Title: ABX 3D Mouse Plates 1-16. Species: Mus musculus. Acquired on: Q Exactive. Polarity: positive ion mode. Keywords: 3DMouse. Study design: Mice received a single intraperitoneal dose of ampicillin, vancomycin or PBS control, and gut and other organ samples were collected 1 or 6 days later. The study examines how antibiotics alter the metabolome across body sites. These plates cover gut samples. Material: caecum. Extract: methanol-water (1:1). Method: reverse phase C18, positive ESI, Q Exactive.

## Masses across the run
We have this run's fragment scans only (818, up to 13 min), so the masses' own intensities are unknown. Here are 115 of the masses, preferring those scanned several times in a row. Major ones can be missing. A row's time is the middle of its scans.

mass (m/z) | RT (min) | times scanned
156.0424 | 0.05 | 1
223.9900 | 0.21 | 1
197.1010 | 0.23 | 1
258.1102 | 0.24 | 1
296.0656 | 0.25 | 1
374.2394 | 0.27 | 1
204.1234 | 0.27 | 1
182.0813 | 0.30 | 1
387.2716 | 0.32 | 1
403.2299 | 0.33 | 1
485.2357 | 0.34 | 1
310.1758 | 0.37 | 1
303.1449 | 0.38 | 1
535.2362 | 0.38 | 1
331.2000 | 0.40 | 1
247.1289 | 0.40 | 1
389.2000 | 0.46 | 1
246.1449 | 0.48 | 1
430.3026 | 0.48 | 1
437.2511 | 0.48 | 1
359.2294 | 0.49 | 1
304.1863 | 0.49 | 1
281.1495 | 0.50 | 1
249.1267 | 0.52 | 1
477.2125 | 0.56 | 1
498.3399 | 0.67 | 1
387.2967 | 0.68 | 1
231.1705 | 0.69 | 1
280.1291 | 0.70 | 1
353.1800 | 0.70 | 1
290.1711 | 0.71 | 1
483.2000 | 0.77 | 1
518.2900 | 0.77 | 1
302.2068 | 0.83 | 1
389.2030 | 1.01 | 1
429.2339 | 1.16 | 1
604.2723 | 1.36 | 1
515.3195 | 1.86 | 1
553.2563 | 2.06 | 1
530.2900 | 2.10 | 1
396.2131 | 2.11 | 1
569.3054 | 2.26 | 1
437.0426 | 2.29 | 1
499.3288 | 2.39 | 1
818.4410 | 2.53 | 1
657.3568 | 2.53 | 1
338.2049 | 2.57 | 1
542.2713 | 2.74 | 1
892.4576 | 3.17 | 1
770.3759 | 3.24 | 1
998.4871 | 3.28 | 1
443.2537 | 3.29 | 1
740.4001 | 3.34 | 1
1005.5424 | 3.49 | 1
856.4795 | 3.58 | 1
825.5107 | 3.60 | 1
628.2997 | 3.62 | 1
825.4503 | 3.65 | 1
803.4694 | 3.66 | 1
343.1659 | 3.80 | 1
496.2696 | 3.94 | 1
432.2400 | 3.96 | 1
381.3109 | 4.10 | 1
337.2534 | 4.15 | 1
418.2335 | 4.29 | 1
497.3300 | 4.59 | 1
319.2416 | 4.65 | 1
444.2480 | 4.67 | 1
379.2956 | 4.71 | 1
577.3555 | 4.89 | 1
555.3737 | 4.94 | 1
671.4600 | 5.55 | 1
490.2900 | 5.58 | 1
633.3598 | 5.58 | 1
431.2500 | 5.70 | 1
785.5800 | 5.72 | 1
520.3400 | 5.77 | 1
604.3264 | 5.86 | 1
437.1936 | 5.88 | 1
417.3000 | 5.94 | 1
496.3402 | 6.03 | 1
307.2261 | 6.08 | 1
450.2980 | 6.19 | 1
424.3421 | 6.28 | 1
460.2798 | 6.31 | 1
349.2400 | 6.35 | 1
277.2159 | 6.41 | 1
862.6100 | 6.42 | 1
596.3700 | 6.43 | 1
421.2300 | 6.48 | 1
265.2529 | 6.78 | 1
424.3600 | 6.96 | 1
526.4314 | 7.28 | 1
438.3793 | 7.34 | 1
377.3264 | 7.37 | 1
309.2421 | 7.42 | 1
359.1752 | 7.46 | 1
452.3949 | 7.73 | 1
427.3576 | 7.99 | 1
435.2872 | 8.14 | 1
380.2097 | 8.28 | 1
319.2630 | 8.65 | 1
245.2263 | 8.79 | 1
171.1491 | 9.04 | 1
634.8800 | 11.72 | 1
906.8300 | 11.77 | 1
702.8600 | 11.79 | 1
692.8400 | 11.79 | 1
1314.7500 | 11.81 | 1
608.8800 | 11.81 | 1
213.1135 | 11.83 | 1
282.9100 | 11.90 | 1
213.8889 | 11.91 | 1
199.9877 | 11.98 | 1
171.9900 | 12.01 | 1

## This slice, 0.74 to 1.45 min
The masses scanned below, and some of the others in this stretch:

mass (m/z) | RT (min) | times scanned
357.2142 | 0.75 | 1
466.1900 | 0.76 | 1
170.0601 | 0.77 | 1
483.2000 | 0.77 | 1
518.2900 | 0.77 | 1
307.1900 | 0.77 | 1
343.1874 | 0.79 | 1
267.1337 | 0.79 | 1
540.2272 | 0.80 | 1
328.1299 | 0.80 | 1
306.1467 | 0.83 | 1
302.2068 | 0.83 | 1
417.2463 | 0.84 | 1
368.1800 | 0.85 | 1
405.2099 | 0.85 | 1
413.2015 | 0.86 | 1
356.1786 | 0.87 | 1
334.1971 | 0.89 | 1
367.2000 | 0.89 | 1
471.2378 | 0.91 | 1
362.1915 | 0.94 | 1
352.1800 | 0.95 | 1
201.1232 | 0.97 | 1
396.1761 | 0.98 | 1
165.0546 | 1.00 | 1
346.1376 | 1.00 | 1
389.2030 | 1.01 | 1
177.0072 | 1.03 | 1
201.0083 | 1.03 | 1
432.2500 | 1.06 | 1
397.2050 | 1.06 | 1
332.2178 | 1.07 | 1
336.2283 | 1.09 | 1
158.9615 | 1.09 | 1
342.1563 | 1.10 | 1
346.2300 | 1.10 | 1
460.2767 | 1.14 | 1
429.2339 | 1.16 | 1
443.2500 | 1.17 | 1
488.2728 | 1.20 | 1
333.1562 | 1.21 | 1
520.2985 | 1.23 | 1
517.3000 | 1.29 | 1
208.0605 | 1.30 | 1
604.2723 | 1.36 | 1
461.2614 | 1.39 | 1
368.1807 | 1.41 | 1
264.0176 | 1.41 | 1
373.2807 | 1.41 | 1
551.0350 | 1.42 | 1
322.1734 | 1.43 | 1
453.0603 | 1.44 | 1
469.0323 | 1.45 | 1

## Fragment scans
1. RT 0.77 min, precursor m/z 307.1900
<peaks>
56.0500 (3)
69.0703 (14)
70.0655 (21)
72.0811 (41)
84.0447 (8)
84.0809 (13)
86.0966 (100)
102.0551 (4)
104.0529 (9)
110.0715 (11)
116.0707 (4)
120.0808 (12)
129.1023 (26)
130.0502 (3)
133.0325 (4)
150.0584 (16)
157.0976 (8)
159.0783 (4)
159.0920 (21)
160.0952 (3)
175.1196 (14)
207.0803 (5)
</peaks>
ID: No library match. Formula: undetermined. Low-mass fragments fit 159.0920 C10H11N2+, 86.0966 C5H12N+, 72.0811 C4H10N+, 70.0655 C4H8N+, 69.0703 C5H9+.

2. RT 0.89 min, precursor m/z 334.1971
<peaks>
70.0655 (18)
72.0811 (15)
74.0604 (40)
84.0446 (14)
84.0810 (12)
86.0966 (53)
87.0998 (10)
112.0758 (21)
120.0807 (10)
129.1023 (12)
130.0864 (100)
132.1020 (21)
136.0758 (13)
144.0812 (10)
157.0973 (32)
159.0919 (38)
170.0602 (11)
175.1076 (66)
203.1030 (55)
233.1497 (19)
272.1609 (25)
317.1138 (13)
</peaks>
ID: Fragment formulas: 203.1030 C8H15N2O4+, 175.1076 C7H15N2O3+, 130.0864 C6H12NO2+. Tentatively Thr-Thr-Leu, CC(C)CC(NC(=O)C(NC(=O)C(N)C(C)O)C(C)O)C(=O)O or a related isomer (C14H27N3O6, [M+H]+). (p = 0.51). Class: Polypeptides.
Ranked candidates for C14H27N3O6 [M+H]+:
  Thr-Thr-Leu, CC(C)CC(NC(=O)C(NC(=O)C(N)C(C)O)C(C)O)C(=O)O (15%)
  Thr-Thr-Ile, CCC(C)C(NC(=O)C(NC(=O)C(N)C(C)O)C(C)O)C(=O)O (11%)
  none of these (74%)

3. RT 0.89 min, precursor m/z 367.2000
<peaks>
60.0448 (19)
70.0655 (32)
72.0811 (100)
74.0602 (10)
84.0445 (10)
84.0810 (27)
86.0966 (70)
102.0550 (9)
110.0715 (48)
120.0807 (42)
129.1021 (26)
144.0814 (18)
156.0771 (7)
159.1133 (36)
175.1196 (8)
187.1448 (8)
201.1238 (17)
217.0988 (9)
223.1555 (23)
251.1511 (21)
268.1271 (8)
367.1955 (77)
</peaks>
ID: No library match. Formula: undetermined. Low-mass fragments fit 159.1133 C7H15N2O2+, 120.0807 C8H10N+, 110.0715 C5H8N3+, 86.0966 C5H12N+, 72.0811 C4H10N+.

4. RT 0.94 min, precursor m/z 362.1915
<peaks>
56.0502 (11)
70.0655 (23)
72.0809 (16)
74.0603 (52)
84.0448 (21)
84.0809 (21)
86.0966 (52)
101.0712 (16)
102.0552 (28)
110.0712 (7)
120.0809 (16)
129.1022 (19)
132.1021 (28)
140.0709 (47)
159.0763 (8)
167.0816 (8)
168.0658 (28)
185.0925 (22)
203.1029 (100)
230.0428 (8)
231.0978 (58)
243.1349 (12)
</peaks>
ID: Likely formula C15H27N3O7 ([M+H]+, ion C15H28N3O7+). (p = 0.98). Class: Polypeptides.
Ranked candidates for C15H27N3O7 [M+H]+:
  Thr-Glu-Leu, CC(C)CC(NC(=O)C(CCC(=O)O)NC(=O)C(N)C(C)O)C(=O)O (25%)
  Thr-Glu-Ile, CCC(C)C(NC(=O)C(CCC(=O)O)NC(=O)C(N)C(C)O)C(=O)O (9%)
  none of these (66%)

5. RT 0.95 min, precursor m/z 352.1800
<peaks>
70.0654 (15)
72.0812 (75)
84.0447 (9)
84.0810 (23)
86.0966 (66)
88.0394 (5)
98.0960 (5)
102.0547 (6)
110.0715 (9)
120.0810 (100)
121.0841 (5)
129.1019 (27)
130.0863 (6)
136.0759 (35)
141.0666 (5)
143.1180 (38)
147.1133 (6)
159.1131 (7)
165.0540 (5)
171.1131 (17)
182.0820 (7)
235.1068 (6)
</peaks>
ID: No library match. Ranked ion formulas (unconfirmed): C16H26N5O2S+, score 0.15. Low-mass fragments fit 143.1180 C7H15N2O+, 136.0759 C8H10NO+, 120.0810 C8H10N+, 86.0966 C5H12N+, 72.0812 C4H10N+.

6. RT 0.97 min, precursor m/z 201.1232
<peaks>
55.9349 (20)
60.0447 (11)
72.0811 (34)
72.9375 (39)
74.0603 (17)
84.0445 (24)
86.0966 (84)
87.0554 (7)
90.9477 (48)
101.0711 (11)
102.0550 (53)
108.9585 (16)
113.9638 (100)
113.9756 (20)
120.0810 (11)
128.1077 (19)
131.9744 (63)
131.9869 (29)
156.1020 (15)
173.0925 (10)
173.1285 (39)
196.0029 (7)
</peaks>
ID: Assigned product ions: 173.1285 C8H17N2O2+, 128.1077 C7H14NO+, 102.0550 C4H8NO2+, 86.0966 C5H12N+, 84.0445 C4H6NO+, 72.0811 C4H10N+. Tentative composition C9H17N2O3+. May be an in-source fragment. Some main peaks are unassigned, so the spectrum may be mixed.

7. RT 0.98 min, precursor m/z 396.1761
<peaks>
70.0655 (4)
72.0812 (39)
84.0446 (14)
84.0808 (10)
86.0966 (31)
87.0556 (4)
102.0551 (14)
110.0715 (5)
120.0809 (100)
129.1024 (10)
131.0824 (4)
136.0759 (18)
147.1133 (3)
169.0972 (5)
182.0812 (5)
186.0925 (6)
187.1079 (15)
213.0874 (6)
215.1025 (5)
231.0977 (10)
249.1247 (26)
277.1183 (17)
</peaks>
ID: Assigned ions: 120.0809 C8H10N+, 86.0966 C5H12N+, 72.0812 C4H10N+. Tentatively Phe-Glu-Thr, CC(O)C(NC(=O)C(CCC(=O)O)NC(=O)C(N)Cc1ccccc1)C(=O)O or a related isomer (C18H25N3O7, [M+H]+). (p = 0.52).
Ranked candidates for C18H25N3O7 [M+H]+:
  Phe-Glu-Thr, CC(O)C(NC(=O)C(CCC(=O)O)NC(=O)C(N)Cc1ccccc1)C(=O)O (40%)
  Glu-Phe-Thr, CC(O)C(NC(=O)C(Cc1ccccc1)NC(=O)C(N)CCC(=O)O)C(=O)O (20%)
  none of these (40%)

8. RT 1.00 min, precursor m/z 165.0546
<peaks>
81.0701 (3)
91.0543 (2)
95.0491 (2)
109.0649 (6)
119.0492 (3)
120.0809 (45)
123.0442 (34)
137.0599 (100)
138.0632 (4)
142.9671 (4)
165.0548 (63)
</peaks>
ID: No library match. Formula: undetermined. Losses from the precursor: CO to 137.0599, C2H2O to 123.0442. Low-mass fragments fit 123.0442 C7H7O2+, 109.0649 C7H9O+.

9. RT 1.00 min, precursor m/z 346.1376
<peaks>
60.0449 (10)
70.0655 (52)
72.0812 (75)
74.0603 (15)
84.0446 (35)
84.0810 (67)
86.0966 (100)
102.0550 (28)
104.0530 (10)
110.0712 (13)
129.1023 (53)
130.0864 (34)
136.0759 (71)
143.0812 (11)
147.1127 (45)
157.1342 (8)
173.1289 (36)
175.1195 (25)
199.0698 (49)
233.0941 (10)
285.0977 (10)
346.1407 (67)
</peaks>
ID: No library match. Ranked ion formulas (unconfirmed): C15H21N3NaO5+, score 0.10. Low-mass fragments fit 136.0759 C8H10NO+, 86.0966 C5H12N+, 84.0810 C5H10N+, 72.0812 C4H10N+, 70.0655 C4H8N+.

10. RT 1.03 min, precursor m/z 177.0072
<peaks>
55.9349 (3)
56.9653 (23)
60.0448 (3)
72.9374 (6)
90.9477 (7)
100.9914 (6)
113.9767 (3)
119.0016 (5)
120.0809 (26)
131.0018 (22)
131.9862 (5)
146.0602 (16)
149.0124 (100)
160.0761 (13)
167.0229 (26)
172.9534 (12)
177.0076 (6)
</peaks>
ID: Reads as metal adduct ion. (p = 0.88)

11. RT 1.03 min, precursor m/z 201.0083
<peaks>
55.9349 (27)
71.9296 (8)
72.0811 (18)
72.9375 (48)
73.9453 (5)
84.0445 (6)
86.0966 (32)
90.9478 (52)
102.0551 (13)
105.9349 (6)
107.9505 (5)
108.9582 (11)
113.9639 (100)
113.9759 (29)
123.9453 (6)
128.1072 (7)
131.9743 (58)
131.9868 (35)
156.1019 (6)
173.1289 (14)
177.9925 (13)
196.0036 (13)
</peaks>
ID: Reads as inorganic or metal-containing ion. (p = 0.80)

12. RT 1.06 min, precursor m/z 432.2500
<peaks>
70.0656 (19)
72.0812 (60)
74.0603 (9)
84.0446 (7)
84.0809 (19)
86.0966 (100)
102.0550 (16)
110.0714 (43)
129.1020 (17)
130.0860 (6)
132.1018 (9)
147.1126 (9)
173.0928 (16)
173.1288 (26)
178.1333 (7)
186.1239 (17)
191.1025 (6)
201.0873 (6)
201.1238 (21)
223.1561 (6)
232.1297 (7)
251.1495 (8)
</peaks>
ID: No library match. Ranked ion formulas (unconfirmed): C23H34N3O5+, score 0.64. If right, neutral C23H33N3O5, [M+H]+. Assuming C23H34N3O5+: fragments: 201.1238 C9H17N2O3+, 173.1288 C8H17N2O2+, 110.0714 C5H8N3+, 86.0966 C5H12N+, 84.0809 C5H10N+, 72.0812 C4H10N+.

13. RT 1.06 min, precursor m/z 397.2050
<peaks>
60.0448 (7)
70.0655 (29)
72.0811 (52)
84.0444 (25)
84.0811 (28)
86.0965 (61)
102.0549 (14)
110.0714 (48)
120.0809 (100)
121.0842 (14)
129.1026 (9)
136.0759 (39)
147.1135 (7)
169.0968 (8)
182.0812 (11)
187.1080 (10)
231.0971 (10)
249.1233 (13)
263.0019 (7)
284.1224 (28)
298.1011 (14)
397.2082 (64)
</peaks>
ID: Tentative composition C16H30N4NaO6+. A better scan would help confirm this. (p = 0.66)

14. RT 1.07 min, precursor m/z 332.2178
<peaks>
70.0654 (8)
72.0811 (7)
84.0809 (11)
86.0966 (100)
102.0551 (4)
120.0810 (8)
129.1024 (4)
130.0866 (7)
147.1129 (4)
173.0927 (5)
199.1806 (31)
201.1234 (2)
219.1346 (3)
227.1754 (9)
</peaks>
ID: Likely formula C15H29N3O5 ([M+H]+, ion C15H30N3O5+). (p = 0.99).
Ranked candidates for C15H29N3O5 [M+H]+:
  Leu-Leu-Ser, CC(C)CC(N)C(=O)NC(CC(C)C)C(=O)NC(CO)C(=O)O (15%)
  Ile-Leu-Ser, CCC(C)C(N)C(=O)NC(CC(C)C)C(=O)NC(CO)C(=O)O (7%)
  Leu-Ile-Ser, CCC(C)C(NC(=O)C(N)CC(C)C)C(=O)NC(CO)C(=O)O (6%)
  none of these (72%)

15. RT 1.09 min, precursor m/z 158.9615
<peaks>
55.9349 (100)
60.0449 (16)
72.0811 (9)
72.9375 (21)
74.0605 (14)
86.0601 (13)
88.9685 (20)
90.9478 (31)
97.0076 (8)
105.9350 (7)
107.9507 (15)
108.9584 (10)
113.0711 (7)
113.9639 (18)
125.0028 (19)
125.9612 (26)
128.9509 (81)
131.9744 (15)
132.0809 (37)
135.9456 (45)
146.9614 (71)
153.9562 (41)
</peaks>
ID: Reads as salt cluster ion. (p = 0.80)

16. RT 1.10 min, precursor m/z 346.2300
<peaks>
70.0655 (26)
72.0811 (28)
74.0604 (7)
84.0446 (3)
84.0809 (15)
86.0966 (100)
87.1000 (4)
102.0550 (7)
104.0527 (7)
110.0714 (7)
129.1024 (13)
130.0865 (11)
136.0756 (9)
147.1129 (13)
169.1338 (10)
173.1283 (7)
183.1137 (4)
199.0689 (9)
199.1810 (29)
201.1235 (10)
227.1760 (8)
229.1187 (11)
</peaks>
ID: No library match. Formula: undetermined. Low-mass fragments fit 147.1129 C6H15N2O2+, 86.0966 C5H12N+, 84.0809 C5H10N+, 72.0811 C4H10N+, 70.0655 C4H8N+.

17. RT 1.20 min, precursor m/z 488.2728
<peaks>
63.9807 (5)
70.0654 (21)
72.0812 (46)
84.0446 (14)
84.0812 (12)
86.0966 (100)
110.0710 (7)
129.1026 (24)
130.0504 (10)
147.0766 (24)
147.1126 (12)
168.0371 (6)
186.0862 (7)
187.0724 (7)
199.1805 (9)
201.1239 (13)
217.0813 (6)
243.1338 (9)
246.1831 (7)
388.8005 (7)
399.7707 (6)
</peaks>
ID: Tentative composition C21H38N5O8+. (p = 0.68)

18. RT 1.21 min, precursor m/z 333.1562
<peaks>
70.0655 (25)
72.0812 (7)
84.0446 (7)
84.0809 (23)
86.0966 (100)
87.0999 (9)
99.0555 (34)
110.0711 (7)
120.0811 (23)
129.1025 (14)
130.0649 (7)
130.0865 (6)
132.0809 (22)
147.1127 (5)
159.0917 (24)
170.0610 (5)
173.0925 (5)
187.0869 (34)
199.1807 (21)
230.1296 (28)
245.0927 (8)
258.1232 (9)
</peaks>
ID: Fragments: 230.1296 C13H16N3O+, 187.0869 C11H11N2O+, 99.0555 C4H7N2O+, 86.0966 C5H12N+. [M+H]+ of C16H20N4O4; probably CC(N)C(=O)NC(Cc1c[nH]c2ccccc12)C(=O)NCC(=O)O or a near isomer. (p = 0.73)

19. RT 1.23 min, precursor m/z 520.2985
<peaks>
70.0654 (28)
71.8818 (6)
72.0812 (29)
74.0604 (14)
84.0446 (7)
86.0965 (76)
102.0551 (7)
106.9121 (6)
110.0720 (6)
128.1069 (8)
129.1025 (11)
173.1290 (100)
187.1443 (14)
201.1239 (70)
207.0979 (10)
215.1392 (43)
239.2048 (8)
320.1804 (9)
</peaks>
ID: Assigned product ions: 201.1239 C9H17N2O3+, 173.1290 C8H17N2O2+, 86.0965 C5H12N+. Likely formula C22H41N5O9 ([M+H]+, ion C22H42N5O9+). (p = 0.82)

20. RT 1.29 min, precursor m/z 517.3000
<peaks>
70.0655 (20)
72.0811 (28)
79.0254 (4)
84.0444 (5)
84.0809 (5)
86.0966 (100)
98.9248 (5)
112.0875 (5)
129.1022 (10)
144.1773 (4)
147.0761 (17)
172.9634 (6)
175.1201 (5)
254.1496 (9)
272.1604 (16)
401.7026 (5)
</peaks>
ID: Assigned product ions: 86.0966 C5H12N+, 72.0811 C4H10N+. Tentative composition C22H41N6O8+. (p = 0.73) Class: Carboxylic acids and derivatives.

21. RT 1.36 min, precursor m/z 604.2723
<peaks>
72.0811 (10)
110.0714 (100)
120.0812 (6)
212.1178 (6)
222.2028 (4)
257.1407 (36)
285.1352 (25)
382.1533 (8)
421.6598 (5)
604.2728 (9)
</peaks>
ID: Tentative composition C27H38N7O9+. (p = 0.67)

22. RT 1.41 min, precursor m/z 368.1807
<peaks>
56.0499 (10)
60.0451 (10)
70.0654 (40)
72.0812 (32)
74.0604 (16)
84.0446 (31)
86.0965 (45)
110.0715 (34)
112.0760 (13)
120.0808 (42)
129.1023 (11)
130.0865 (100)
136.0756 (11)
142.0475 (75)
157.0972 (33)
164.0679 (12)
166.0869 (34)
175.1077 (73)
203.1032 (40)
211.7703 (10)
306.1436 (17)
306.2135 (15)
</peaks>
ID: Fragment formulas: 175.1077 C7H15N2O3+, 130.0865 C6H12NO2+. Tentatively Thr-Thr-Phe, CC(O)C(N)C(=O)NC(C(=O)NC(Cc1ccccc1)C(=O)O)C(C)O or a related isomer (C17H25N3O6, [M+H]+). (p = 0.67) Class: Polypeptides.

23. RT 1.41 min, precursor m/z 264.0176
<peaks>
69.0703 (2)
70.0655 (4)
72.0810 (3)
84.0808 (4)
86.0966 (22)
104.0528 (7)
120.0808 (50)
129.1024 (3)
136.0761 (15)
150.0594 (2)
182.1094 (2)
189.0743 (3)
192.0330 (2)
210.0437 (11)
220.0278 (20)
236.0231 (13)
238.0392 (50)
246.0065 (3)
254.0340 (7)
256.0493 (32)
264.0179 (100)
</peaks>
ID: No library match. Formula: undetermined. Losses from the precursor: CO to 236.0231, CO2 to 220.0278. Low-mass fragments fit 70.0655 C4H8N+.

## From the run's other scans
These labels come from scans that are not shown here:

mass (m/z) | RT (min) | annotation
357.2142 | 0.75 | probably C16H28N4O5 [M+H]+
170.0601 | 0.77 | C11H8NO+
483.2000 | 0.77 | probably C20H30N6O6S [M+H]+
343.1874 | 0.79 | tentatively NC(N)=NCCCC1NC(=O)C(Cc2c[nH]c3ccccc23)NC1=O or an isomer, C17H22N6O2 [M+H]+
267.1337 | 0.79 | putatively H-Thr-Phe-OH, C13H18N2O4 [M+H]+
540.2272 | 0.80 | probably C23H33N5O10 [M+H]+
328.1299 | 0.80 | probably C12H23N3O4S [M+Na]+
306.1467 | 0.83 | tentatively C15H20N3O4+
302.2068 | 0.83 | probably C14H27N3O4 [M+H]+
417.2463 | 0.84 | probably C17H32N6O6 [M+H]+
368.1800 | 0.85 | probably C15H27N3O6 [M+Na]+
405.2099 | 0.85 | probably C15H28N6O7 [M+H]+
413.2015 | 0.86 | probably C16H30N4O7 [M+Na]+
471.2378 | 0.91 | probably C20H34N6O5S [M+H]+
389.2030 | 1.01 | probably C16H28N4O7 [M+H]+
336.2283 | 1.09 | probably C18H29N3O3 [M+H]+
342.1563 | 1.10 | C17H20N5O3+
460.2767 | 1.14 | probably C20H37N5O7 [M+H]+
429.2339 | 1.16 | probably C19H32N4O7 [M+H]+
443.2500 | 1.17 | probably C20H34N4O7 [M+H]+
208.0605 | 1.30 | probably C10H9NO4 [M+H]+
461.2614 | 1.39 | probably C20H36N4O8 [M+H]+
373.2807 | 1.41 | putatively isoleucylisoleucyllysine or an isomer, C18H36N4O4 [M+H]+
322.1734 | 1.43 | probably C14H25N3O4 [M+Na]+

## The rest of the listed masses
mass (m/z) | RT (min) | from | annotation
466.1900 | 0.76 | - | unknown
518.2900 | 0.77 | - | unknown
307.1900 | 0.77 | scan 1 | unknown
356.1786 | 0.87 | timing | probably [M+Na]+ of the molecule that gives 334.1971 (tentatively Thr-Thr-Leu or an isomer)
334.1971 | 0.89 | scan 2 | tentatively Thr-Thr-Leu or an isomer, C14H27N3O6 [M+H]+
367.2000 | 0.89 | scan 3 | unknown
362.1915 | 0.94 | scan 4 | probably C15H27N3O7 [M+H]+
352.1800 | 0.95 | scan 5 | unknown
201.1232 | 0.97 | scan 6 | tentatively C9H17N2O3+ (the spectrum may be mixed)
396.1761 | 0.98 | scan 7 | tentatively Phe-Glu-Thr or an isomer, C18H25N3O7 [M+H]+
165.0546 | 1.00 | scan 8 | unknown
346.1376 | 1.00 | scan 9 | unknown
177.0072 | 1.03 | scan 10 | probably a metal adduct ion
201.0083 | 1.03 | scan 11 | probably an inorganic or metal-containing ion
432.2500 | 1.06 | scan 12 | unknown
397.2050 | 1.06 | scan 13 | tentatively C16H30N4NaO6+
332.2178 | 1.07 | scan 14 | probably C15H29N3O5 [M+H]+
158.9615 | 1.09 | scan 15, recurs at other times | probably a salt cluster ion (perhaps background, or a peak's tail)
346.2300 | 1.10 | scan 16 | unknown
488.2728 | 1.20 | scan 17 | tentatively C21H38N5O8+
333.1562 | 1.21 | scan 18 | likely CC(N)C(=O)NC(Cc1c[nH]c2ccccc12)C(=O)NCC(=O)O or an isomer, C16H20N4O4 [M+H]+
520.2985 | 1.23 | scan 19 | probably C22H41N5O9 [M+H]+
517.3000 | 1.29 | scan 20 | tentatively C22H41N6O8+
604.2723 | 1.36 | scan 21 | tentatively C27H38N7O9+
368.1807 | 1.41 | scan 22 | tentatively Thr-Thr-Phe or an isomer, C17H25N3O6 [M+H]+
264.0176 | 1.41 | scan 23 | unknown
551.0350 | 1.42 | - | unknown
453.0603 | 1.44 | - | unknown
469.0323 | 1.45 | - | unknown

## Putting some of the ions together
- At 0.89 min, 2 masses probably come from one molecule, tentatively Thr-Thr-Leu or an isomer (C14H27N3O6): 334.1971 [M+H]+ and 356.1786 [M+Na]+.